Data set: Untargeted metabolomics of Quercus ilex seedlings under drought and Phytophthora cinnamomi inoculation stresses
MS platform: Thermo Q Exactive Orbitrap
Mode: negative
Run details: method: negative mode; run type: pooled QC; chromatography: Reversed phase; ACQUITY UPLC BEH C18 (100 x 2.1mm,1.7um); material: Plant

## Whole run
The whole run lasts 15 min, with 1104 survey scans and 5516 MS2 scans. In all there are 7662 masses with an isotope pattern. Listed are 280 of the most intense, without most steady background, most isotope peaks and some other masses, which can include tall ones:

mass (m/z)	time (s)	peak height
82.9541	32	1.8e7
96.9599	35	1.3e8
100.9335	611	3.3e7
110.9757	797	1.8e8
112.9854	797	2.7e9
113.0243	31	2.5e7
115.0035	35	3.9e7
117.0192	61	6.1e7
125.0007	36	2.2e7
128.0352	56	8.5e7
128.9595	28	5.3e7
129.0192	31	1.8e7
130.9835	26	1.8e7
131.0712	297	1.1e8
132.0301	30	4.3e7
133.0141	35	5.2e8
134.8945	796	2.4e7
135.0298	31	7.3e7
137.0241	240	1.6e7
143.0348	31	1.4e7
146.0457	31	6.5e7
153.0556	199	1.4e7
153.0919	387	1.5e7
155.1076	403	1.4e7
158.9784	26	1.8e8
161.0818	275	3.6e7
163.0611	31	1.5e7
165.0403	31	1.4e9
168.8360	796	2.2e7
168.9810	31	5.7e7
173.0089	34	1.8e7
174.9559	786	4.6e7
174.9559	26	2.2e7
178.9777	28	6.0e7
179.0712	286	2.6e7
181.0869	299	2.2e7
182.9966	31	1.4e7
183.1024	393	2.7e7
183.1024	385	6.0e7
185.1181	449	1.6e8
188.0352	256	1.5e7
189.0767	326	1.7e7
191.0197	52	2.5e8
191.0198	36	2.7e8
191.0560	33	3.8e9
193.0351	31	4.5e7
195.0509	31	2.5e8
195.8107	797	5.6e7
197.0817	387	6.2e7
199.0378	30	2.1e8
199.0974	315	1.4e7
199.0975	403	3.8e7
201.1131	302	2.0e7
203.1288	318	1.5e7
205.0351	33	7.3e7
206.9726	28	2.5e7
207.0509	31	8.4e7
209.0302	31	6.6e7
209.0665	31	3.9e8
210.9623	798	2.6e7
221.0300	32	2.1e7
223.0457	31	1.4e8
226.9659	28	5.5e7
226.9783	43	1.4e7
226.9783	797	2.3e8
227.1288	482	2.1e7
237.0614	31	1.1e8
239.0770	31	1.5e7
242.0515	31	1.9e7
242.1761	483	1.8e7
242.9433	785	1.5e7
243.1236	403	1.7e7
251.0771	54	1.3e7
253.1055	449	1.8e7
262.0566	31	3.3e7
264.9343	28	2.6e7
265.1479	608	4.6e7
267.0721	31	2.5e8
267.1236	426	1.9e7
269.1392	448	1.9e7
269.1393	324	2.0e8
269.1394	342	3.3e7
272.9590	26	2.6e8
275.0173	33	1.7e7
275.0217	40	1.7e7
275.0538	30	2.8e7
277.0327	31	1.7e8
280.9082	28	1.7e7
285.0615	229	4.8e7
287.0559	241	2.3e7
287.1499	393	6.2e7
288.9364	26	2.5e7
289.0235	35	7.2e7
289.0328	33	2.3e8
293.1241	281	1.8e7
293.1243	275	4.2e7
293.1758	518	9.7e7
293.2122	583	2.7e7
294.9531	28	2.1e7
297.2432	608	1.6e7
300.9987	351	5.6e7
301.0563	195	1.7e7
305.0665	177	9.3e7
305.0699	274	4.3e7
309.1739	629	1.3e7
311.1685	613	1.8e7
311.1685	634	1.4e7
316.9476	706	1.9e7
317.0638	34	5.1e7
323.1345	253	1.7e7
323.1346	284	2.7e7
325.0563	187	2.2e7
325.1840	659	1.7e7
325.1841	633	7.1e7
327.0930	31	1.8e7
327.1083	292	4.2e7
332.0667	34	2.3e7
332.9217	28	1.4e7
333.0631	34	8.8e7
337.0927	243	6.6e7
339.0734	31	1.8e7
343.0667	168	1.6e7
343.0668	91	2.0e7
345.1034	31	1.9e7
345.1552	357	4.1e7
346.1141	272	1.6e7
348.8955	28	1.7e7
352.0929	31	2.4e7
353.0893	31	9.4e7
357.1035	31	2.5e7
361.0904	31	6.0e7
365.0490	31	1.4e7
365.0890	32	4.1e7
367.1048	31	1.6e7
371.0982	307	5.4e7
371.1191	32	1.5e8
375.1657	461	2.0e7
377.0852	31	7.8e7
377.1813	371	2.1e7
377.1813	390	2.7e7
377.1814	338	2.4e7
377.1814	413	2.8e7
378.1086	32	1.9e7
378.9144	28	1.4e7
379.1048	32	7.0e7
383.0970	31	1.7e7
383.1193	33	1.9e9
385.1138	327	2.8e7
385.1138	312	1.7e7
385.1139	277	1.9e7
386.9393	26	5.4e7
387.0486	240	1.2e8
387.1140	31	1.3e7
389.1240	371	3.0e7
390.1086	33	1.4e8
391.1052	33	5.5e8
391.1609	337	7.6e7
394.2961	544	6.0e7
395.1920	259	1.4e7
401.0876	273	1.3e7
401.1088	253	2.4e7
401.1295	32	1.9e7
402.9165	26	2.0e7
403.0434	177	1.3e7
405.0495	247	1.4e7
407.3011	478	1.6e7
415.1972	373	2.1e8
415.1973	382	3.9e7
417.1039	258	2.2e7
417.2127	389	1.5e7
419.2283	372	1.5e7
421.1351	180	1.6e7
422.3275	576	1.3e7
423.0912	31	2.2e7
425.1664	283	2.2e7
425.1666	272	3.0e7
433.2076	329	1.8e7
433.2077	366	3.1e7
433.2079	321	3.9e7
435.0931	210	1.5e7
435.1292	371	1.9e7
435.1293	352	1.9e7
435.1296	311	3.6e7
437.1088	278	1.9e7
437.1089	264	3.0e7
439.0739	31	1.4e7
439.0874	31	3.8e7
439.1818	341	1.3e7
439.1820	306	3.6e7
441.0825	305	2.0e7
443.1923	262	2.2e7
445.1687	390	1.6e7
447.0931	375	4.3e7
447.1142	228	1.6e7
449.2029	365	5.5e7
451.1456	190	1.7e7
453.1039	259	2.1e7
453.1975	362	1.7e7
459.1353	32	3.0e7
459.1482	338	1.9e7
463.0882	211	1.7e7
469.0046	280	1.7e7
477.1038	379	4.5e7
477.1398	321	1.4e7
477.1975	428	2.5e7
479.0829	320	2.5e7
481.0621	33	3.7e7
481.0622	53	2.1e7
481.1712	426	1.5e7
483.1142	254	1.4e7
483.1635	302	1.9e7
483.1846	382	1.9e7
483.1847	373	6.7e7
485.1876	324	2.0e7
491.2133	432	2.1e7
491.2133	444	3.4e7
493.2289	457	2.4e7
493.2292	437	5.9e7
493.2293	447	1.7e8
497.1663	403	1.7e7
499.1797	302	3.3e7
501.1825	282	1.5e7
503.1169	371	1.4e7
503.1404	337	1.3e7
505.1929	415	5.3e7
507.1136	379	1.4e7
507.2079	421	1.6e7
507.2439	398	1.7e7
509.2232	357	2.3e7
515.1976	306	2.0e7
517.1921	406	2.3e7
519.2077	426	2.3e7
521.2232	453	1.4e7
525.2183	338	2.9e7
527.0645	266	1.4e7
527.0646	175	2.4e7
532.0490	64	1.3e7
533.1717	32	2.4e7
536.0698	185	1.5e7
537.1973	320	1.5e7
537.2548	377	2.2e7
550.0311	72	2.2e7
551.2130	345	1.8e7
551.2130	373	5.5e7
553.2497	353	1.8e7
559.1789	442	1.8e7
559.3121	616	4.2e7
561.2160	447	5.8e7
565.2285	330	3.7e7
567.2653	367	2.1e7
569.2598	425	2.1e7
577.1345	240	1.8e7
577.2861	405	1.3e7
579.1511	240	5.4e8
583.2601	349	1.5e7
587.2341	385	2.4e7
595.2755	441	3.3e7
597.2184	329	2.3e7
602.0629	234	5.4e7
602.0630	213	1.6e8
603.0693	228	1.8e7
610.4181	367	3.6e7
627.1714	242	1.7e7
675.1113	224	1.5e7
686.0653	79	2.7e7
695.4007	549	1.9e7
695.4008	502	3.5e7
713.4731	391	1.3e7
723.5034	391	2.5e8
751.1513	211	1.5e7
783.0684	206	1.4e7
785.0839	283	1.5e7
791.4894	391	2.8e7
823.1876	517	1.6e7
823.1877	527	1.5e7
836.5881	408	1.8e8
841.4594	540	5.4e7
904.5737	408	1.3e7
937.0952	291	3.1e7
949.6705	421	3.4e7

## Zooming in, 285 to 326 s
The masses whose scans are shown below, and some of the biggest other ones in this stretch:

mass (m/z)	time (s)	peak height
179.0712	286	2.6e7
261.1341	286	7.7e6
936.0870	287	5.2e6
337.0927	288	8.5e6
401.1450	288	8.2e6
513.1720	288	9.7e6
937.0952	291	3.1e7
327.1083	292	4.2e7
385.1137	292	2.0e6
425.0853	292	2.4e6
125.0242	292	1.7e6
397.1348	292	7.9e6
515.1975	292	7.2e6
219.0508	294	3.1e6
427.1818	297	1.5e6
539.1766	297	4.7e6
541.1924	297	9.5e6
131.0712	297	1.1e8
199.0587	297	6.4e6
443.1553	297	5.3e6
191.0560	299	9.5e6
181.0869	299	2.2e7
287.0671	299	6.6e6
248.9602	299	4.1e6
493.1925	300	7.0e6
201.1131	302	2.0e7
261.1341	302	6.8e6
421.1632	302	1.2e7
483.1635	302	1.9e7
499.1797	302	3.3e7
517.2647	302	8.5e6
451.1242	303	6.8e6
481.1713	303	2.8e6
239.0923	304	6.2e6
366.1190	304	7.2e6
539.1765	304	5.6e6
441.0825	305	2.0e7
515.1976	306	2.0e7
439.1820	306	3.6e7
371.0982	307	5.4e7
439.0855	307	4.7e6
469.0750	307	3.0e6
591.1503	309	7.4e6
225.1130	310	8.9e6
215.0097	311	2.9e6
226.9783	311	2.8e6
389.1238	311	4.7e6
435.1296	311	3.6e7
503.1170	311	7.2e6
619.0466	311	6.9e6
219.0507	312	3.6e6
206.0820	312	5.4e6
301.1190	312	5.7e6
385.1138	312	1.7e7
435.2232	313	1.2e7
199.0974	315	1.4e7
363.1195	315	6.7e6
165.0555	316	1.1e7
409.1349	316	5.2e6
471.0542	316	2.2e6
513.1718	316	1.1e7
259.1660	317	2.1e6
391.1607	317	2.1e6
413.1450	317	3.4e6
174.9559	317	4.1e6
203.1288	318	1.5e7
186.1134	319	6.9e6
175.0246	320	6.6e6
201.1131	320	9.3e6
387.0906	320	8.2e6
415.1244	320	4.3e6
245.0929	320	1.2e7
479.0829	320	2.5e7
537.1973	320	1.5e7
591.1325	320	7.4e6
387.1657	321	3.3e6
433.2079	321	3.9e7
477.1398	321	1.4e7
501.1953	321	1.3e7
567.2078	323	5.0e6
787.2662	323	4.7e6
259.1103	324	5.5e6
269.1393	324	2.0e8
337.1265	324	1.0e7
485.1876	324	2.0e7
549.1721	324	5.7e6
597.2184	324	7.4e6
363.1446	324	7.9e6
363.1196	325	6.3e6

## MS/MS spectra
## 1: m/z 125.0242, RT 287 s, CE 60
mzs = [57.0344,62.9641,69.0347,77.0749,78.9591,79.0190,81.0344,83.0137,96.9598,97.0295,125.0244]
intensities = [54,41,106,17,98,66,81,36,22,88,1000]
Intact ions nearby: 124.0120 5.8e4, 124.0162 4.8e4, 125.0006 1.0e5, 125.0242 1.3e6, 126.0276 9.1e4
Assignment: Composition C6H5O3-; not identified further. Class: Phenols.
Peak assignments: 69.0347 C4H5O- loss of C2O2; 79.0190 C5H3O- loss of CH2O2; 81.0344 C5H5O- loss of CO2; 83.0137 C4H3O2- loss of C2H2O; 97.0295 C5H5O2- loss of CO; 125.0244 precursor

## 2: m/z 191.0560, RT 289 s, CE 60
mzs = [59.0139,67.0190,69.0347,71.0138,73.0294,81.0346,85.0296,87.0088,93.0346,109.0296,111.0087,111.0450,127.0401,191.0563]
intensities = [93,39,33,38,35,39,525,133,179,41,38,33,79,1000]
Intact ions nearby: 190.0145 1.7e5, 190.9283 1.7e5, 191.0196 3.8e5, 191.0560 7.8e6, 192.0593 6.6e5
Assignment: C7H12O6, seen as [M-H]-. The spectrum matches Quinic acid, C(=O)(O)C1(O)CC(O)C(O)C(O)C1 (MSI level 2). Belongs to Organooxygen compounds.
Peak assignments: 59.0139 C2H3O2- acetate or sugar cross-ring ion; 67.0190 C4H3O- loss of C3H8O5; 69.0347 C4H5O- loss of C3H6O5; 71.0138 C3H3O2- loss of C4H8O4; 73.0294 C3H5O2- loss of C4H6O4; 81.0346 C5H5O- loss of C2H6O5; 85.0296 C4H5O2- loss of C3H6O4; 87.0088 C3H3O3- loss of C4H8O3; 93.0346 C6H5O-; 109.0296 C6H5O2-; 111.0450 C6H7O2- loss of CH4O4; 127.0401 C6H7O3- loss of CH2O2 + H2O; 191.0563 precursor

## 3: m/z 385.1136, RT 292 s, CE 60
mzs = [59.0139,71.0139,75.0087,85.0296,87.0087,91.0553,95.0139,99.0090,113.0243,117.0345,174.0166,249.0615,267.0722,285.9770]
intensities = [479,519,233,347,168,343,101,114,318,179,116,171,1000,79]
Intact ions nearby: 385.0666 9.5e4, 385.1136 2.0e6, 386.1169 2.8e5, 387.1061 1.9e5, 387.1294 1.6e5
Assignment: C17H21O10-; most likely C17H22O10 as [M-H]-. No structure assigned. Class: Organooxygen compounds.
Peak assignments: 59.0139 C2H3O2-; 71.0139 C3H3O2-; 75.0087 C2H3O3-; 85.0296 C4H5O2-; 87.0087 C3H3O3-; 91.0553 C7H7-; 95.0139 C5H3O2-; 99.0090 C4H3O3-; 113.0243 C5H5O3-; 117.0345 C8H5O-; 174.0166 C6H6O6-•; 249.0615 C9H13O8- loss of C8H8O2; 267.0722 C9H15O9- loss of C8H6O
Chance of each structure for C17H22O10 [M-H]-: O=C(Cc1ccccc1)OCC(O)COC1OC(C(=O)O)C(O)C(O)C1O (in silico): 12%; O=C(Cc1ccccc1)OCC(CO)OC1OC(C(=O)O)C(O)C(O)C1O (in silico): 3%; something else: 85%

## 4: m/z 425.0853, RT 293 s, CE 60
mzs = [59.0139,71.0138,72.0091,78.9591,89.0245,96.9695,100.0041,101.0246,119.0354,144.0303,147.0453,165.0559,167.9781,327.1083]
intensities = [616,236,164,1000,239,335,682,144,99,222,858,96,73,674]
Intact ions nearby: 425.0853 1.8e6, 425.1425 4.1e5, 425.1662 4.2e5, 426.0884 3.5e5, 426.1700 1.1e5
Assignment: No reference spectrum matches. Formula: undetermined. Precursor loses H3PO4 to 327.1083. Low-mass fragments fit 144.0303 C5H6NO4-, 119.0354 C4H7O4-, 101.0246 C4H5O3-, 100.0041 C3H2NO3-, 89.0245 C3H5O3-, 72.0091 C2H2NO2-, 71.0138 C3H3O2-, 59.0139 C2H3O2-.

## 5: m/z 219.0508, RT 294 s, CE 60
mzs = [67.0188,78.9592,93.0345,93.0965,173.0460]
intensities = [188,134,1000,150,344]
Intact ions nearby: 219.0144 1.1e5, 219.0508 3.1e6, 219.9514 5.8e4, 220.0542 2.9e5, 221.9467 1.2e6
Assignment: Composition C8H11O7-; not identified further.
Peak assignments: 67.0188 C4H3O- loss of C4H8O6; 93.0345 C6H5O- loss of C2H6O6; 173.0460 C7H9O5- loss of CH2O2

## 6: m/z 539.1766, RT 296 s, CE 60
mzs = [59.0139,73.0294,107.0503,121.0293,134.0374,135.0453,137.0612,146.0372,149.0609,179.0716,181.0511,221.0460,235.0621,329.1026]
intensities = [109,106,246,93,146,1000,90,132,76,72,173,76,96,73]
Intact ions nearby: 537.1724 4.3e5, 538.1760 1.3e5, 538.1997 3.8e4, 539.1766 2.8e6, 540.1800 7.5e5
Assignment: C25H31O13-; most likely C25H32O13 as [M-H]-. No structure assigned.
Peak assignments: 59.0139 C2H3O2-; 73.0294 C3H5O2-; 107.0503 C7H7O-; 121.0293 C7H5O2-; 134.0374 C8H6O2-•; 135.0453 C8H7O2-; 137.0612 C8H9O2-; 146.0372 C9H6O2-•; 149.0609 C9H9O2-; 179.0716 C10H11O3-; 181.0511 C9H9O4-; 221.0460 C11H9O5-; 235.0621 C12H11O5-; 329.1026 C18H17O6-

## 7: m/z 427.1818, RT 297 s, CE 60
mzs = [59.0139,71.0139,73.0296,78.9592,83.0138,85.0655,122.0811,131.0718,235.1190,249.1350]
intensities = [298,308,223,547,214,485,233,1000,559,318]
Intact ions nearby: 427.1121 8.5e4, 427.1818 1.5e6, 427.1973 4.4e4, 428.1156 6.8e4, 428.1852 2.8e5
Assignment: C17H31O12-; most likely C16H30O10 as [M+HCOO]-. No structure assigned.
Peak assignments: 59.0139 C2H3O2-; 71.0139 C3H3O2-; 73.0296 C3H5O2-; 83.0138 C4H3O2-; 85.0655 C5H9O-; 131.0718 C6H11O3-; 235.1190 C10H19O6- loss of C7H12O6; 249.1350 C11H21O6- loss of C6H10O6

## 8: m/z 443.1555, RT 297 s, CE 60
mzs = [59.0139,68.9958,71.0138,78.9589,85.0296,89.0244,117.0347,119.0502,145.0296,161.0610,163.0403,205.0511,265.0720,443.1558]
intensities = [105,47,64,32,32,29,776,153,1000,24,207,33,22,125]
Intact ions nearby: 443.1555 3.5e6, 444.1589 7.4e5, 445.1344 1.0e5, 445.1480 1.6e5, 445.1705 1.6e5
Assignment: C20H27O11-; most likely C20H28O11 as [M-H]-. No structure assigned. Class: Fatty Acyls.
Peak assignments: 59.0139 C2H3O2-; 71.0138 C3H3O2-; 117.0347 C8H5O-; 119.0502 C8H7O-; 145.0296 C9H5O2-; 163.0403 C9H7O3-; 443.1558 precursor

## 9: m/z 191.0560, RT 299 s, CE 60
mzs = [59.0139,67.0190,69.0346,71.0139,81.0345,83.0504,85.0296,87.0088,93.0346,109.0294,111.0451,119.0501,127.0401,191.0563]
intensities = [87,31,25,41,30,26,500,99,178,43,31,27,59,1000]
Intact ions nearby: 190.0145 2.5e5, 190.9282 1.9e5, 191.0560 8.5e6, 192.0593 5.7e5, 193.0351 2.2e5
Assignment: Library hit: Quinic acid; C7H12O6; [M-H]-; O=C(O)C1(O)CC(O)C(O)C(O)C1. Compound class: Organic oxygen compounds / Organooxygen compounds.
Peak assignments: 59.0139 C2H3O2- acetate or sugar cross-ring ion; 67.0190 C4H3O- loss of C3H8O5; 69.0346 C4H5O- loss of C3H6O5; 71.0139 C3H3O2- loss of C4H8O4; 81.0345 C5H5O- loss of C2H6O5; 83.0504 C5H7O- loss of C2H4O5; 85.0296 C4H5O2- loss of C3H6O4; 87.0088 C3H3O3- loss of C4H8O3; 93.0346 C6H5O-; 109.0294 C6H5O2-; 111.0451 C6H7O2- loss of CH4O4; 127.0401 C6H7O3- loss of CH2O2 + H2O; 191.0563 precursor

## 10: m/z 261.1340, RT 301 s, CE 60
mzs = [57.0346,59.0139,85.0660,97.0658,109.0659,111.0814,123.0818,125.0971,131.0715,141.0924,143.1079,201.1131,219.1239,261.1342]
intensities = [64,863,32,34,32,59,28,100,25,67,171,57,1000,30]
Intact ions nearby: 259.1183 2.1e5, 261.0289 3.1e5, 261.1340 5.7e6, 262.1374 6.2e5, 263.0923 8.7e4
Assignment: C12H21O6-; most likely C12H22O6 as [M-H]-. No structure assigned.
Peak assignments: 57.0346 C3H5O-; 59.0139 C2H3O2-; 111.0814 C7H11O- loss of C5H10O5; 125.0971 C8H13O- loss of C4H8O5; 141.0924 C8H13O2- loss of C4H8O4; 143.1079 C8H15O2- loss of C4H6O4; 201.1131 C10H17O4- loss of C2H4O2; 219.1239 C10H19O5- loss of C2H2O; 261.1342 precursor

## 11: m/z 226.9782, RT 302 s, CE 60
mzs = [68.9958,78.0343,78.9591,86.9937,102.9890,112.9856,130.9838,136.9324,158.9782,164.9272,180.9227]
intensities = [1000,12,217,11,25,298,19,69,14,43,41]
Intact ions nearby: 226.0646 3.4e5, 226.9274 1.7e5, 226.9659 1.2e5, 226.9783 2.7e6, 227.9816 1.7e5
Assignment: Composition C4HF6O4-; not identified further. Class: Carboxylic acids and derivatives.
Peak assignments: 68.9958 CF3- loss of C3HF3O4; 112.9856 C2F3O2- loss of C2HF3O2

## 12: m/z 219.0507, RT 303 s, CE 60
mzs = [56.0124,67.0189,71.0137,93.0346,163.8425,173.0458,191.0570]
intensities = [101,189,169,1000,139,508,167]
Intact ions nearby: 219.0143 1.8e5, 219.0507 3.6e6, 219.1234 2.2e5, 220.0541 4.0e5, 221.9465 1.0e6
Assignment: Composition C8H11O7-; not identified further.
Peak assignments: 67.0189 C4H3O- loss of C4H8O6; 71.0137 C3H3O2- loss of C5H8O5; 93.0346 C6H5O- loss of C2H6O6; 173.0458 C7H9O5- loss of CH2O2; 191.0570 C7H11O6- loss of CO

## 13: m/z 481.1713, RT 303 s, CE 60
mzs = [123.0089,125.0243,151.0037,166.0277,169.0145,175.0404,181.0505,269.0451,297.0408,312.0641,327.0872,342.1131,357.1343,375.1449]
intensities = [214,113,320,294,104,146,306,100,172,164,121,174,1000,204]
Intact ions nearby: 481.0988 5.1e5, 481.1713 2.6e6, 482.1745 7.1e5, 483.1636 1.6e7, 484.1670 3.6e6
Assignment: C23H29O11-; most likely C22H28O9 as [M+HCOO]-. No structure assigned.
Peak assignments: 125.0243 C6H5O3-; 166.0277 C8H6O4-•; 169.0145 C7H5O5-; 175.0404 C10H7O3-; 181.0505 C9H9O4-; 357.1343 C20H21O6- loss of C3H8O5; 375.1449 C20H23O7- loss of C3H6O4

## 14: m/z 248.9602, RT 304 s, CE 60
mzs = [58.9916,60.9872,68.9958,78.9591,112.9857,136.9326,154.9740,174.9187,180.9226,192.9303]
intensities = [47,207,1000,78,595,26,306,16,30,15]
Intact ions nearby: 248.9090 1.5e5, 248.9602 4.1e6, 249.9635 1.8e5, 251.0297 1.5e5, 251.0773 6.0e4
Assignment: Composition C4F6NaO4-; not identified further. This ion alone may not settle the call.
Peak assignments: 68.9958 CF3- loss of C3F3NaO4; 112.9857 C2F3O2- loss of C2F3NaO2; 154.9740 C2F4NaO2- loss of C2F2O2

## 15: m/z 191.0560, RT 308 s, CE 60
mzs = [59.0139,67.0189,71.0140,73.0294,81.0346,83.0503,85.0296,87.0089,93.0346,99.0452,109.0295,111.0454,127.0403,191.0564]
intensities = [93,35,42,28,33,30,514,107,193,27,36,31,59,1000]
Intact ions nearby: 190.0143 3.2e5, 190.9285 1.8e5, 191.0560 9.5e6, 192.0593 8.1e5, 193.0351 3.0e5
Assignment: Putatively Quinic acid (C7H12O6, [M-H]-): C1C(O)C(O)C(O)CC1(O)C(=O)O. Class: Organic oxygen compounds > Organooxygen compounds.
Peak assignments: 59.0139 C2H3O2- acetate or sugar cross-ring ion; 67.0189 C4H3O- loss of C3H8O5; 71.0140 C3H3O2- loss of C4H8O4; 73.0294 C3H5O2- loss of C4H6O4; 81.0346 C5H5O- loss of C2H6O5; 83.0503 C5H7O- loss of C2H4O5; 85.0296 C4H5O2- loss of C3H6O4; 87.0089 C3H3O3- loss of C4H8O3; 93.0346 C6H5O-; 99.0452 C5H7O2- loss of C2H4O4; 109.0295 C6H5O2-; 111.0454 C6H7O2- loss of CH4O4; 127.0403 C6H7O3- loss of CH2O2 + H2O; 191.0564 precursor

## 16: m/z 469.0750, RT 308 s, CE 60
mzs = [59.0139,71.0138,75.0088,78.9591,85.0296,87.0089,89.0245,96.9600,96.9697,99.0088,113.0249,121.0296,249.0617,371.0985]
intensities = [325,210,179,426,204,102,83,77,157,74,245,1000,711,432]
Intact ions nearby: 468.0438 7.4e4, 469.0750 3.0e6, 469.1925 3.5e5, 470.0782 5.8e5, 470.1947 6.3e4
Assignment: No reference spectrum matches. Formula: undetermined. Precursor loses H3PO4 to 371.0985. Low-mass fragments fit 113.0249 C5H5O3-, 99.0088 C4H3O3-, 89.0245 C3H5O3-, 87.0089 C3H3O3-, 85.0296 C4H5O2-, 75.0088 C2H3O3-, 71.0138 C3H3O2-, 59.0139 C2H3O2-.

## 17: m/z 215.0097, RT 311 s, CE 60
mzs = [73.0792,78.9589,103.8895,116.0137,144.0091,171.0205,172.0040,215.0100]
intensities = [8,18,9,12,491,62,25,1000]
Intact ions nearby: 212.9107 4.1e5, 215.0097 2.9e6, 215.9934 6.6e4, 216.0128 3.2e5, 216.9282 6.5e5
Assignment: C10H3N2O4-; most likely C10H4N2O4 as [M-H]-. No structure assigned.
Chance of each structure for C10H4N2O4 [M-H]-: pyrrolo[3,4-f]isoindole-1,3,5,7-tetrone, O=c1[nH]c(=O)c2cc3c(=O)[nH]c(=O)c3cc12: 49%; pyrrolo[3,4-e]isoindole-1,3,6,8-tetrone, O=c1[nH]c(=O)c2c1ccc1c(=O)[nH]c(=O)c12: 11%; 3,5-diiminofuro[3,4-f][2]benzofuran-1,7-dione, N=c1oc(=O)c2cc3c(=O)oc(=N)c3cc12: 4%; something else: 36%

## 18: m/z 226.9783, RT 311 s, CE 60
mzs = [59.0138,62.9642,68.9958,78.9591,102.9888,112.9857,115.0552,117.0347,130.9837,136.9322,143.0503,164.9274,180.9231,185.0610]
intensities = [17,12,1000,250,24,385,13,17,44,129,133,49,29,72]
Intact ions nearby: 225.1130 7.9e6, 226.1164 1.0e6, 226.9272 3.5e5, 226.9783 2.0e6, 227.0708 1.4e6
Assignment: Composition C4HF6O4-; not identified further. Class: Carboxylic acids and derivatives.
Peak assignments: 68.9958 CF3- loss of C3HF3O4; 112.9857 C2F3O2- loss of C2HF3O2

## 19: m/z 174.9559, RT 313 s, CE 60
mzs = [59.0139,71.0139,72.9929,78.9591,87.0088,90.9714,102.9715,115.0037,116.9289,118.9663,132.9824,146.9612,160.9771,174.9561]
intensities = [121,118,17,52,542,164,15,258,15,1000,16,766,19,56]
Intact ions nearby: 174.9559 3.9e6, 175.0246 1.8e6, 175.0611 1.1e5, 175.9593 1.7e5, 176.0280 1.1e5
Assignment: Likely calcium adduct ion: CaC3H3O6-.

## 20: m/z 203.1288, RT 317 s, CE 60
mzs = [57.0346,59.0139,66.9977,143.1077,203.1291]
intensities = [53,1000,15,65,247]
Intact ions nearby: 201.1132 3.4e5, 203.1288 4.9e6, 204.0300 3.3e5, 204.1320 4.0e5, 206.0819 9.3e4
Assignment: Composition C10H19O4-; not identified further.
Peak assignments: 57.0346 C3H5O- loss of C7H14O3; 59.0139 C2H3O2- loss of C8H16O2; 143.1077 C8H15O2- loss of C2H4O2; 203.1291 precursor

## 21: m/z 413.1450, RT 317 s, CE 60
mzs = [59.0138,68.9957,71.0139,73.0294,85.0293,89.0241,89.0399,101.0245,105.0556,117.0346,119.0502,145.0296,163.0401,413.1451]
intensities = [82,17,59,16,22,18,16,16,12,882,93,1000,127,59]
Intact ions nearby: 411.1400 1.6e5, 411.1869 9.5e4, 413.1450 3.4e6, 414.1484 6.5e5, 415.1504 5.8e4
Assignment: Composition C19H25O10-; not identified further.
Peak assignments: 59.0138 C2H3O2-; 71.0139 C3H3O2-; 117.0346 C8H5O-; 119.0502 C8H7O-; 145.0296 C9H5O2-; 163.0401 C9H7O3-; 413.1451 precursor

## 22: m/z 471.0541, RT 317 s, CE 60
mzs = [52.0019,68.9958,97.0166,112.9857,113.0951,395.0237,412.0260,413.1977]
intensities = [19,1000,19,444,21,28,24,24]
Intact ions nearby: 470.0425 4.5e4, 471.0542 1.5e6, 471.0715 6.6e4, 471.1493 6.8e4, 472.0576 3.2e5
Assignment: Composition C20H14F3O10-; not identified further. This ion alone may not settle the call.
Peak assignments: 68.9958 CF3-; 112.9857 C2F3O2-

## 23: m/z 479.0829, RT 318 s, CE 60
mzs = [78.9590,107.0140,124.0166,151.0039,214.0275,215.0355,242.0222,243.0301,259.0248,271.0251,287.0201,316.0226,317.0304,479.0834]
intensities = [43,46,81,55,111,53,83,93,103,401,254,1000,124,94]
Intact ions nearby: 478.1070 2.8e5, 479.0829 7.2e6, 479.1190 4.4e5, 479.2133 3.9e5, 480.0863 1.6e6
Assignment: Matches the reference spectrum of Myricetin-3-O-galactoside. Formula C21H20O13, ion [M-H]-, structure O=c1c(OC2OC(CO)C(O)C(O)C2O)c(-c2cc(O)c(O)c(O)c2)oc2cc(O)cc(O)c12. No standard was run, so an isomer is possible. Class: Phenylpropanoids and polyketides > Flavonoids.
Peak assignments: 215.0355 C12H7O4-; 243.0301 C13H7O5-; 259.0248 C13H7O6-; 316.0226 C15H8O8-•; 317.0304 C15H9O8- loss of C6H10O5; 479.0834 precursor

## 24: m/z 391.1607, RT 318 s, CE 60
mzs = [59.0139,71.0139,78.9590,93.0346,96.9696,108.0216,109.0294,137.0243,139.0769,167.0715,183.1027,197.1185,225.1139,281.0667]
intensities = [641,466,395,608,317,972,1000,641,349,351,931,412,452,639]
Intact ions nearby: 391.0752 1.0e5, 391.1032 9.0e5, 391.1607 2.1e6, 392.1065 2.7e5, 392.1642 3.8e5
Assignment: Composition C17H27O10-; not identified further.
Peak assignments: 59.0139 C2H3O2-; 71.0139 C3H3O2-; 93.0346 C6H5O-; 108.0216 C6H4O2-•; 109.0294 C6H5O2-; 137.0243 C7H5O3-; 139.0769 C8H11O2-; 167.0715 C9H11O3-; 183.1027 C10H15O3-; 197.1185 C11H17O3- loss of C6H10O7; 225.1139 C12H17O4- loss of C5H10O6

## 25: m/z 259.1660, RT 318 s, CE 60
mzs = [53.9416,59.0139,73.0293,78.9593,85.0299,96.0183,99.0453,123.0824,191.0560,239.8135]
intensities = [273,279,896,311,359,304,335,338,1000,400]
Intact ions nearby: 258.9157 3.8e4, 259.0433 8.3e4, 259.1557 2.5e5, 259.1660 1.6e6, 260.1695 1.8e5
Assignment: Tentative composition C12H23N2O4-. Much of the strong signal is not assigned to this ion.

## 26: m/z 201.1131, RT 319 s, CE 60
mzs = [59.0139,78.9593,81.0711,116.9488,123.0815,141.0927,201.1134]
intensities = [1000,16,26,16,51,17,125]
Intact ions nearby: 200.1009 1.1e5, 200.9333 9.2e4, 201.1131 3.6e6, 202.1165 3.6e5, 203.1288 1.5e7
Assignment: Composition C10H17O4-; not identified further.
Peak assignments: 59.0139 C2H3O2- loss of C8H14O2; 123.0815 C8H11O- loss of C2H6O3; 201.1134 precursor

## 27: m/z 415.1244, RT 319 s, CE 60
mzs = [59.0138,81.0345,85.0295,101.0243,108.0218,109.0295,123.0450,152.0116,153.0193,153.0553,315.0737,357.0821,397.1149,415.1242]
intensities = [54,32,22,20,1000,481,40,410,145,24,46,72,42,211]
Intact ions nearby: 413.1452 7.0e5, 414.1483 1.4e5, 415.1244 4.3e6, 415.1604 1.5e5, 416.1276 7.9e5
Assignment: C18H23O11-; most likely C18H24O11 as [M-H]-. No structure assigned.
Peak assignments: 59.0138 C2H3O2-; 108.0218 C6H4O2-•; 109.0295 C6H5O2-; 152.0116 C7H4O4-•; 153.0193 C7H5O4-; 357.0821 C15H17O10- loss of C3H6O; 397.1149 C18H21O10- loss of H2O; 415.1242 precursor

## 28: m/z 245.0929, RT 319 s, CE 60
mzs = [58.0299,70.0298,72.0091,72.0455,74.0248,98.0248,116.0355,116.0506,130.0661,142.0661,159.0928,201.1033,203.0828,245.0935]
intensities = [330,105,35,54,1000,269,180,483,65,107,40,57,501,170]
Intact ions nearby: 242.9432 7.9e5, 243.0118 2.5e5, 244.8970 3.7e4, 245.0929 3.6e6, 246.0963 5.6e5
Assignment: Putatively N-Acetyltryptophan (C13H14N2O3, [M-H]-): CC(=O)NC(Cc1c[nH]c2ccccc12)C(=O)O. Belongs to Carboxylic acids and derivatives.
Peak assignments: 58.0299 C2H4NO- loss of C11H9NO2; 70.0298 C3H4NO- loss of C10H9NO2; 72.0091 C2H2NO2- loss of C11H11NO; 72.0455 C3H6NO- loss of C10H7NO2; 74.0248 C2H4NO2- glycinate; 98.0248 C4H4NO2- loss of C9H9NO; 116.0355 C4H6NO3- loss of C9H7N; 116.0506 C8H6N- loss of C5H7NO3; 130.0661 C9H8N- loss of C4H5NO3; 142.0661 C10H8N- loss of C3H5NO3; 159.0928 C10H11N2- loss of C3H2O3; 201.1033 C12H13N2O- loss of CO2; 203.0828 C11H11N2O2- loss of C2H2O; 245.0935 precursor

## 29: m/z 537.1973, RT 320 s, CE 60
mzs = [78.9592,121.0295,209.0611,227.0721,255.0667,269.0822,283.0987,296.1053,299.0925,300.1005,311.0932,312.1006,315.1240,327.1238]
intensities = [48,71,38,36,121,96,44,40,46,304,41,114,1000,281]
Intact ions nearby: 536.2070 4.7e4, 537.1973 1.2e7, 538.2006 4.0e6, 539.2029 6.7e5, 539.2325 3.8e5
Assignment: Composition C26H33O12-; not identified further.
Peak assignments: 121.0295 C7H5O2-; 255.0667 C15H11O4-; 269.0822 C16H13O4-; 283.0987 C17H15O4-; 299.0925 C17H15O5-; 300.1005 C17H16O5-•; 311.0932 C18H15O5-; 312.1006 C18H16O5-•; 315.1240 C18H19O5-; 327.1238 C19H19O5-

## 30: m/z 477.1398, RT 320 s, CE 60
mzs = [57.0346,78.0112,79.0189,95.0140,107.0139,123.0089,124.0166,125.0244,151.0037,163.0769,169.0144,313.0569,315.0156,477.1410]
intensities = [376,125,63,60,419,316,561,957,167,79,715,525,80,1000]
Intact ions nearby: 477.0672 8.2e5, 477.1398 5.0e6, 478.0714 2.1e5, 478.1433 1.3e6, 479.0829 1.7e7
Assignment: Composition C23H25O11-; not identified further.
Peak assignments: 57.0346 C3H5O-; 79.0189 C5H3O-; 95.0140 C5H3O2-; 124.0166 C6H4O3-•; 125.0244 C6H5O3-; 163.0769 C10H11O2-; 169.0144 C7H5O5-; 313.0569 C13H13O9- loss of C10H12O2; 477.1410 precursor

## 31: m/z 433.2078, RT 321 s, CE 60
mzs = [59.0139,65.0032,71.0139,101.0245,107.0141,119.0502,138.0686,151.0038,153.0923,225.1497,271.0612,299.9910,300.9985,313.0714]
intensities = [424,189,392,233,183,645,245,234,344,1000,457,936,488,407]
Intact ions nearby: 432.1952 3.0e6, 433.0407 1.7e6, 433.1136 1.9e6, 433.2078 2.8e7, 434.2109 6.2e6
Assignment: Composition C20H33O10-; not identified further.
Peak assignments: 59.0139 C2H3O2-; 65.0032 C4HO-; 71.0139 C3H3O2-; 101.0245 C4H5O3-; 119.0502 C8H7O-; 138.0686 C8H10O2-•; 153.0923 C9H13O2-; 225.1497 C13H21O3-

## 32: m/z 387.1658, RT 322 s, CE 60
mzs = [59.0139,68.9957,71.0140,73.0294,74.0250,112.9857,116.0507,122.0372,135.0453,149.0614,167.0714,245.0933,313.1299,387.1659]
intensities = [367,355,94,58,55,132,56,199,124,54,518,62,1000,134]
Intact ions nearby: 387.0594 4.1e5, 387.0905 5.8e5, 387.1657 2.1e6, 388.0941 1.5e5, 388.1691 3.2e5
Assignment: Composition C18H27O9-; not identified further.
Peak assignments: 59.0139 C2H3O2-; 71.0140 C3H3O2-; 73.0294 C3H5O2-; 122.0372 C7H6O2-•; 135.0453 C8H7O2-; 149.0614 C9H9O2-; 167.0714 C9H11O3-; 313.1299 C15H21O7- loss of C3H6O2; 387.1659 precursor

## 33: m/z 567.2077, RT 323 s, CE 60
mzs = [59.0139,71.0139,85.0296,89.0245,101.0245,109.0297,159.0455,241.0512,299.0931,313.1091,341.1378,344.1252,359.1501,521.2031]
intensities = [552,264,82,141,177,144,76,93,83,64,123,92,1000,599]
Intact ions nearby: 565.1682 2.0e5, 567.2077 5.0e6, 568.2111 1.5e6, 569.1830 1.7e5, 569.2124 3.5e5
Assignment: Composition C27H35O13-; not identified further. Class: Lignan glycosides.
Peak assignments: 59.0139 C2H3O2-; 71.0139 C3H3O2-; 85.0296 C4H5O2-; 89.0245 C3H5O3-; 101.0245 C4H5O3-; 109.0297 C6H5O2-; 159.0455 C10H7O2-; 241.0512 C14H9O4-; 299.0931 C17H15O5-; 313.1091 C18H17O5-; 359.1501 C20H23O6-; 521.2031 C26H33O11- loss of CH2O2

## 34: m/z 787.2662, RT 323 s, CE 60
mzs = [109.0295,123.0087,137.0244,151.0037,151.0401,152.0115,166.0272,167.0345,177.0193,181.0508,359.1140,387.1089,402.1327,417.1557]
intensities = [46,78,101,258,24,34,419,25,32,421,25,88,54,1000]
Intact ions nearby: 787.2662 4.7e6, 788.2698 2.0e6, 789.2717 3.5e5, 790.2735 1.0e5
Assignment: [M+HCOO]-, C34H46O18, COc1cc(C2OCC3C(c4cc(OC)c(OC5OC(CO)C(O)C(O)C5O)c(OC)c4)OCC23)cc(OC)c1OC1OC(CO)C(O)C(O)C1O, Eleutheroside E [level 2] A positional isomer or stereoisomer could give the same spectrum. Compound class: Lignans, neolignans and related compounds / Lignan glycosides.
Peak assignments: 109.0295 C6H5O2-; 137.0244 C7H5O3-; 151.0401 C8H7O3-; 166.0272 C8H6O4-•; 167.0345 C8H7O4-; 177.0193 C9H5O4-; 181.0508 C9H9O4-; 359.1140 C19H19O7-; 387.1089 C20H19O8-; 417.1557 C22H25O8-

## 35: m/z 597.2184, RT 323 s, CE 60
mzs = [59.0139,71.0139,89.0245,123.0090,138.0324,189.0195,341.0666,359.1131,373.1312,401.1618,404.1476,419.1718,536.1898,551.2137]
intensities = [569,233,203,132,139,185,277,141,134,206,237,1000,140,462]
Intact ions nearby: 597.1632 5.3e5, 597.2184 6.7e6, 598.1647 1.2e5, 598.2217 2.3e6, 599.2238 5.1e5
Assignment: Composition C28H37O14-; not identified further. Class: Lignan glycosides.
Peak assignments: 59.0139 C2H3O2-; 71.0139 C3H3O2-; 89.0245 C3H5O3-; 138.0324 C7H6O3-•; 359.1131 C19H19O7-; 401.1618 C22H25O7- loss of C6H12O7; 404.1476 C21H24O8-•; 419.1718 C22H27O8- loss of C6H10O6; 536.1898 C26H32O12-•; 551.2137 C27H35O12- loss of CH2O2

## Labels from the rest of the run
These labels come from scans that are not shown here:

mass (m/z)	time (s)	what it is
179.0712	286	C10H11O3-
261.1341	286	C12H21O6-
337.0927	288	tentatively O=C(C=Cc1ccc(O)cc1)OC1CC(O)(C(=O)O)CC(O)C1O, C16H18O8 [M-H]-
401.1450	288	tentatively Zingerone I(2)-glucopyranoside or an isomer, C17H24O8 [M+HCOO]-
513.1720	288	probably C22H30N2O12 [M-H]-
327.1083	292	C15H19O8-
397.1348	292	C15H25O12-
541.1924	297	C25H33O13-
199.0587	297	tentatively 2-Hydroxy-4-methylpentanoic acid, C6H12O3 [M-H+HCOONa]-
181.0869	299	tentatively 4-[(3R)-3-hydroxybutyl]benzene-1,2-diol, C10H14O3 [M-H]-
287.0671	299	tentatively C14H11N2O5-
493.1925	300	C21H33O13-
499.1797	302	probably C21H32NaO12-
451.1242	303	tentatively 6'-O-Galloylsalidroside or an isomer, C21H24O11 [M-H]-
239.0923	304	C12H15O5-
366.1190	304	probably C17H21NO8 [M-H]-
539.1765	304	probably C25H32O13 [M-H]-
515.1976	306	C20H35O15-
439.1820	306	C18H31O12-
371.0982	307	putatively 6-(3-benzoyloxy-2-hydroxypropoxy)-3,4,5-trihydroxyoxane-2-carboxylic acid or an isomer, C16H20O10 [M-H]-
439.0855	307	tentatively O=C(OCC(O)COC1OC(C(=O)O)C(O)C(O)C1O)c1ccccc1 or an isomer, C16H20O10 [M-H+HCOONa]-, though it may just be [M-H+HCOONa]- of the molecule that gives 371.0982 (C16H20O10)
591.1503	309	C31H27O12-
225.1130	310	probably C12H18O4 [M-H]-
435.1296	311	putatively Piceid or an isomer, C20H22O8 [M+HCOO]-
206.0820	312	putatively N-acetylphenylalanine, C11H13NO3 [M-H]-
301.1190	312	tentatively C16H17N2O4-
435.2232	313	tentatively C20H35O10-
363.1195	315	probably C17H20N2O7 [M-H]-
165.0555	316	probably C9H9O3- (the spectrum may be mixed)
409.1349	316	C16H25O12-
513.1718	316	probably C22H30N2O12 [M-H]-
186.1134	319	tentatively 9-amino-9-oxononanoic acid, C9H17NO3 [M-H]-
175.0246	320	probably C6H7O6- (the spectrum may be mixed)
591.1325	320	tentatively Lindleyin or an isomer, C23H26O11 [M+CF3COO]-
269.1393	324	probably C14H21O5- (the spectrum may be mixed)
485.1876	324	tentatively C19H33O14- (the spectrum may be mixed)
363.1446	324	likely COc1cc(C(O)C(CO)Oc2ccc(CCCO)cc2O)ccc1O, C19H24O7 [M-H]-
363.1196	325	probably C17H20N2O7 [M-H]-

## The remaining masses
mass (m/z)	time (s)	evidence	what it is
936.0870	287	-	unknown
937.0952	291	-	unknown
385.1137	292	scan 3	probably C17H22O10 [M-H]-
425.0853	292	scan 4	unknown
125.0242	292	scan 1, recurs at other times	C6H5O3- (perhaps background, or a peak's tail)
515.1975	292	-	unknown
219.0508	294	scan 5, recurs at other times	C8H11O7- (perhaps background, or a peak's tail)
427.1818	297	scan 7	probably C16H30O10 [M+HCOO]-
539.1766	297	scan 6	probably C25H32O13 [M-H]-
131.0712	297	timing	probably [M-H]- of the molecule that gives 199.0587 (tentatively 2-Hydroxy-4-methylpentanoic acid)
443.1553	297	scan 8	probably C20H28O11 [M-H]-
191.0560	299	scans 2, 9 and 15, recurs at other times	putatively Quinic acid, C7H12O6 [M-H]- (perhaps background, or a peak's tail)
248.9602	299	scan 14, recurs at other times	probably C4F6NaO4- (perhaps background, or a peak's tail)
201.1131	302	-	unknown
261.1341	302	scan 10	probably C12H22O6 [M-H]-
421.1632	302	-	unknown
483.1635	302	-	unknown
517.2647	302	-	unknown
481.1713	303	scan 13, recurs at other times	probably C22H28O9 [M+HCOO]- (perhaps background, or a peak's tail)
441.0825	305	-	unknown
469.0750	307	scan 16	unknown
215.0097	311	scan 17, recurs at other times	probably C10H4N2O4 [M-H]- (perhaps background, or a peak's tail)
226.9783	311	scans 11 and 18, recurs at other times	C4HF6O4- (perhaps background, or a peak's tail)
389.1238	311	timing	probably [M-H]- of the molecule that gives 435.1296 (putatively Piceid or an isomer)
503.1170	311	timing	probably [M+HCOO+HCOONa]- of the molecule that gives 435.1296 (putatively Piceid or an isomer)
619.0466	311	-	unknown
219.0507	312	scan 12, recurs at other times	C8H11O7- (perhaps background, or a peak's tail)
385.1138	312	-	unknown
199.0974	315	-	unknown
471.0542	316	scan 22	probably C20H14F3O10-
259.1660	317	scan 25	tentatively C12H23N2O4- (the spectrum may be mixed)
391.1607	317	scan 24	C17H27O10-
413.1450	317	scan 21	C19H25O10-
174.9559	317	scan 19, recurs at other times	probably a calcium adduct ion (perhaps background, or a peak's tail)
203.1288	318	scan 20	C10H19O4-
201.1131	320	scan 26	C10H17O4-
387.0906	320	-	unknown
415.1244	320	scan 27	probably C18H24O11 [M-H]-
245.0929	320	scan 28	putatively N-Acetyltryptophan, C13H14N2O3 [M-H]-
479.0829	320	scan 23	putatively Myricetin-3-O-galactoside or an isomer, C21H20O13 [M-H]-
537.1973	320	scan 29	C26H33O12-
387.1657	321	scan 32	C18H27O9-
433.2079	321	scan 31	C20H33O10-
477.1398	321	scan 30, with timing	probably [M-H]- of the molecule that gives 591.1325 (tentatively Lindleyin or an isomer)
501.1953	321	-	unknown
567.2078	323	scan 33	C27H35O13-
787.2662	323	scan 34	putatively Eleutheroside E or an isomer, C34H46O18 [M+HCOO]-
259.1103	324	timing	probably [M+Cl]- of the molecule that gives 269.1393 (C13H20O3)
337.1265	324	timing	probably [M+HCOO+HCOONa]- of the molecule that gives 269.1393 (C13H20O3)
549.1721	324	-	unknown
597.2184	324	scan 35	C28H37O14-

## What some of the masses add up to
- At 297 s, 2 masses probably come from one molecule, tentatively 2-Hydroxy-4-methylpentanoic acid (C6H12O3): 199.0587 [M-H+HCOONa]- and 131.0712 [M-H]-.
- At 311 s, 3 masses probably come from one molecule, putatively Piceid or an isomer (C20H22O8): 435.1296 [M+HCOO]-, 389.1238 [M-H]- and 503.1170 [M+HCOO+HCOONa]-.
- At 320 s, 2 masses probably come from one molecule, tentatively Lindleyin or an isomer (C23H26O11): 591.1325 [M+CF3COO]- and 477.1398 [M-H]-.
- At 324 s, 3 masses probably come from one molecule, C13H20O3: 269.1393 [M+HCOO]-, 259.1103 [M+Cl]- and 337.1265 [M+HCOO+HCOONa]-.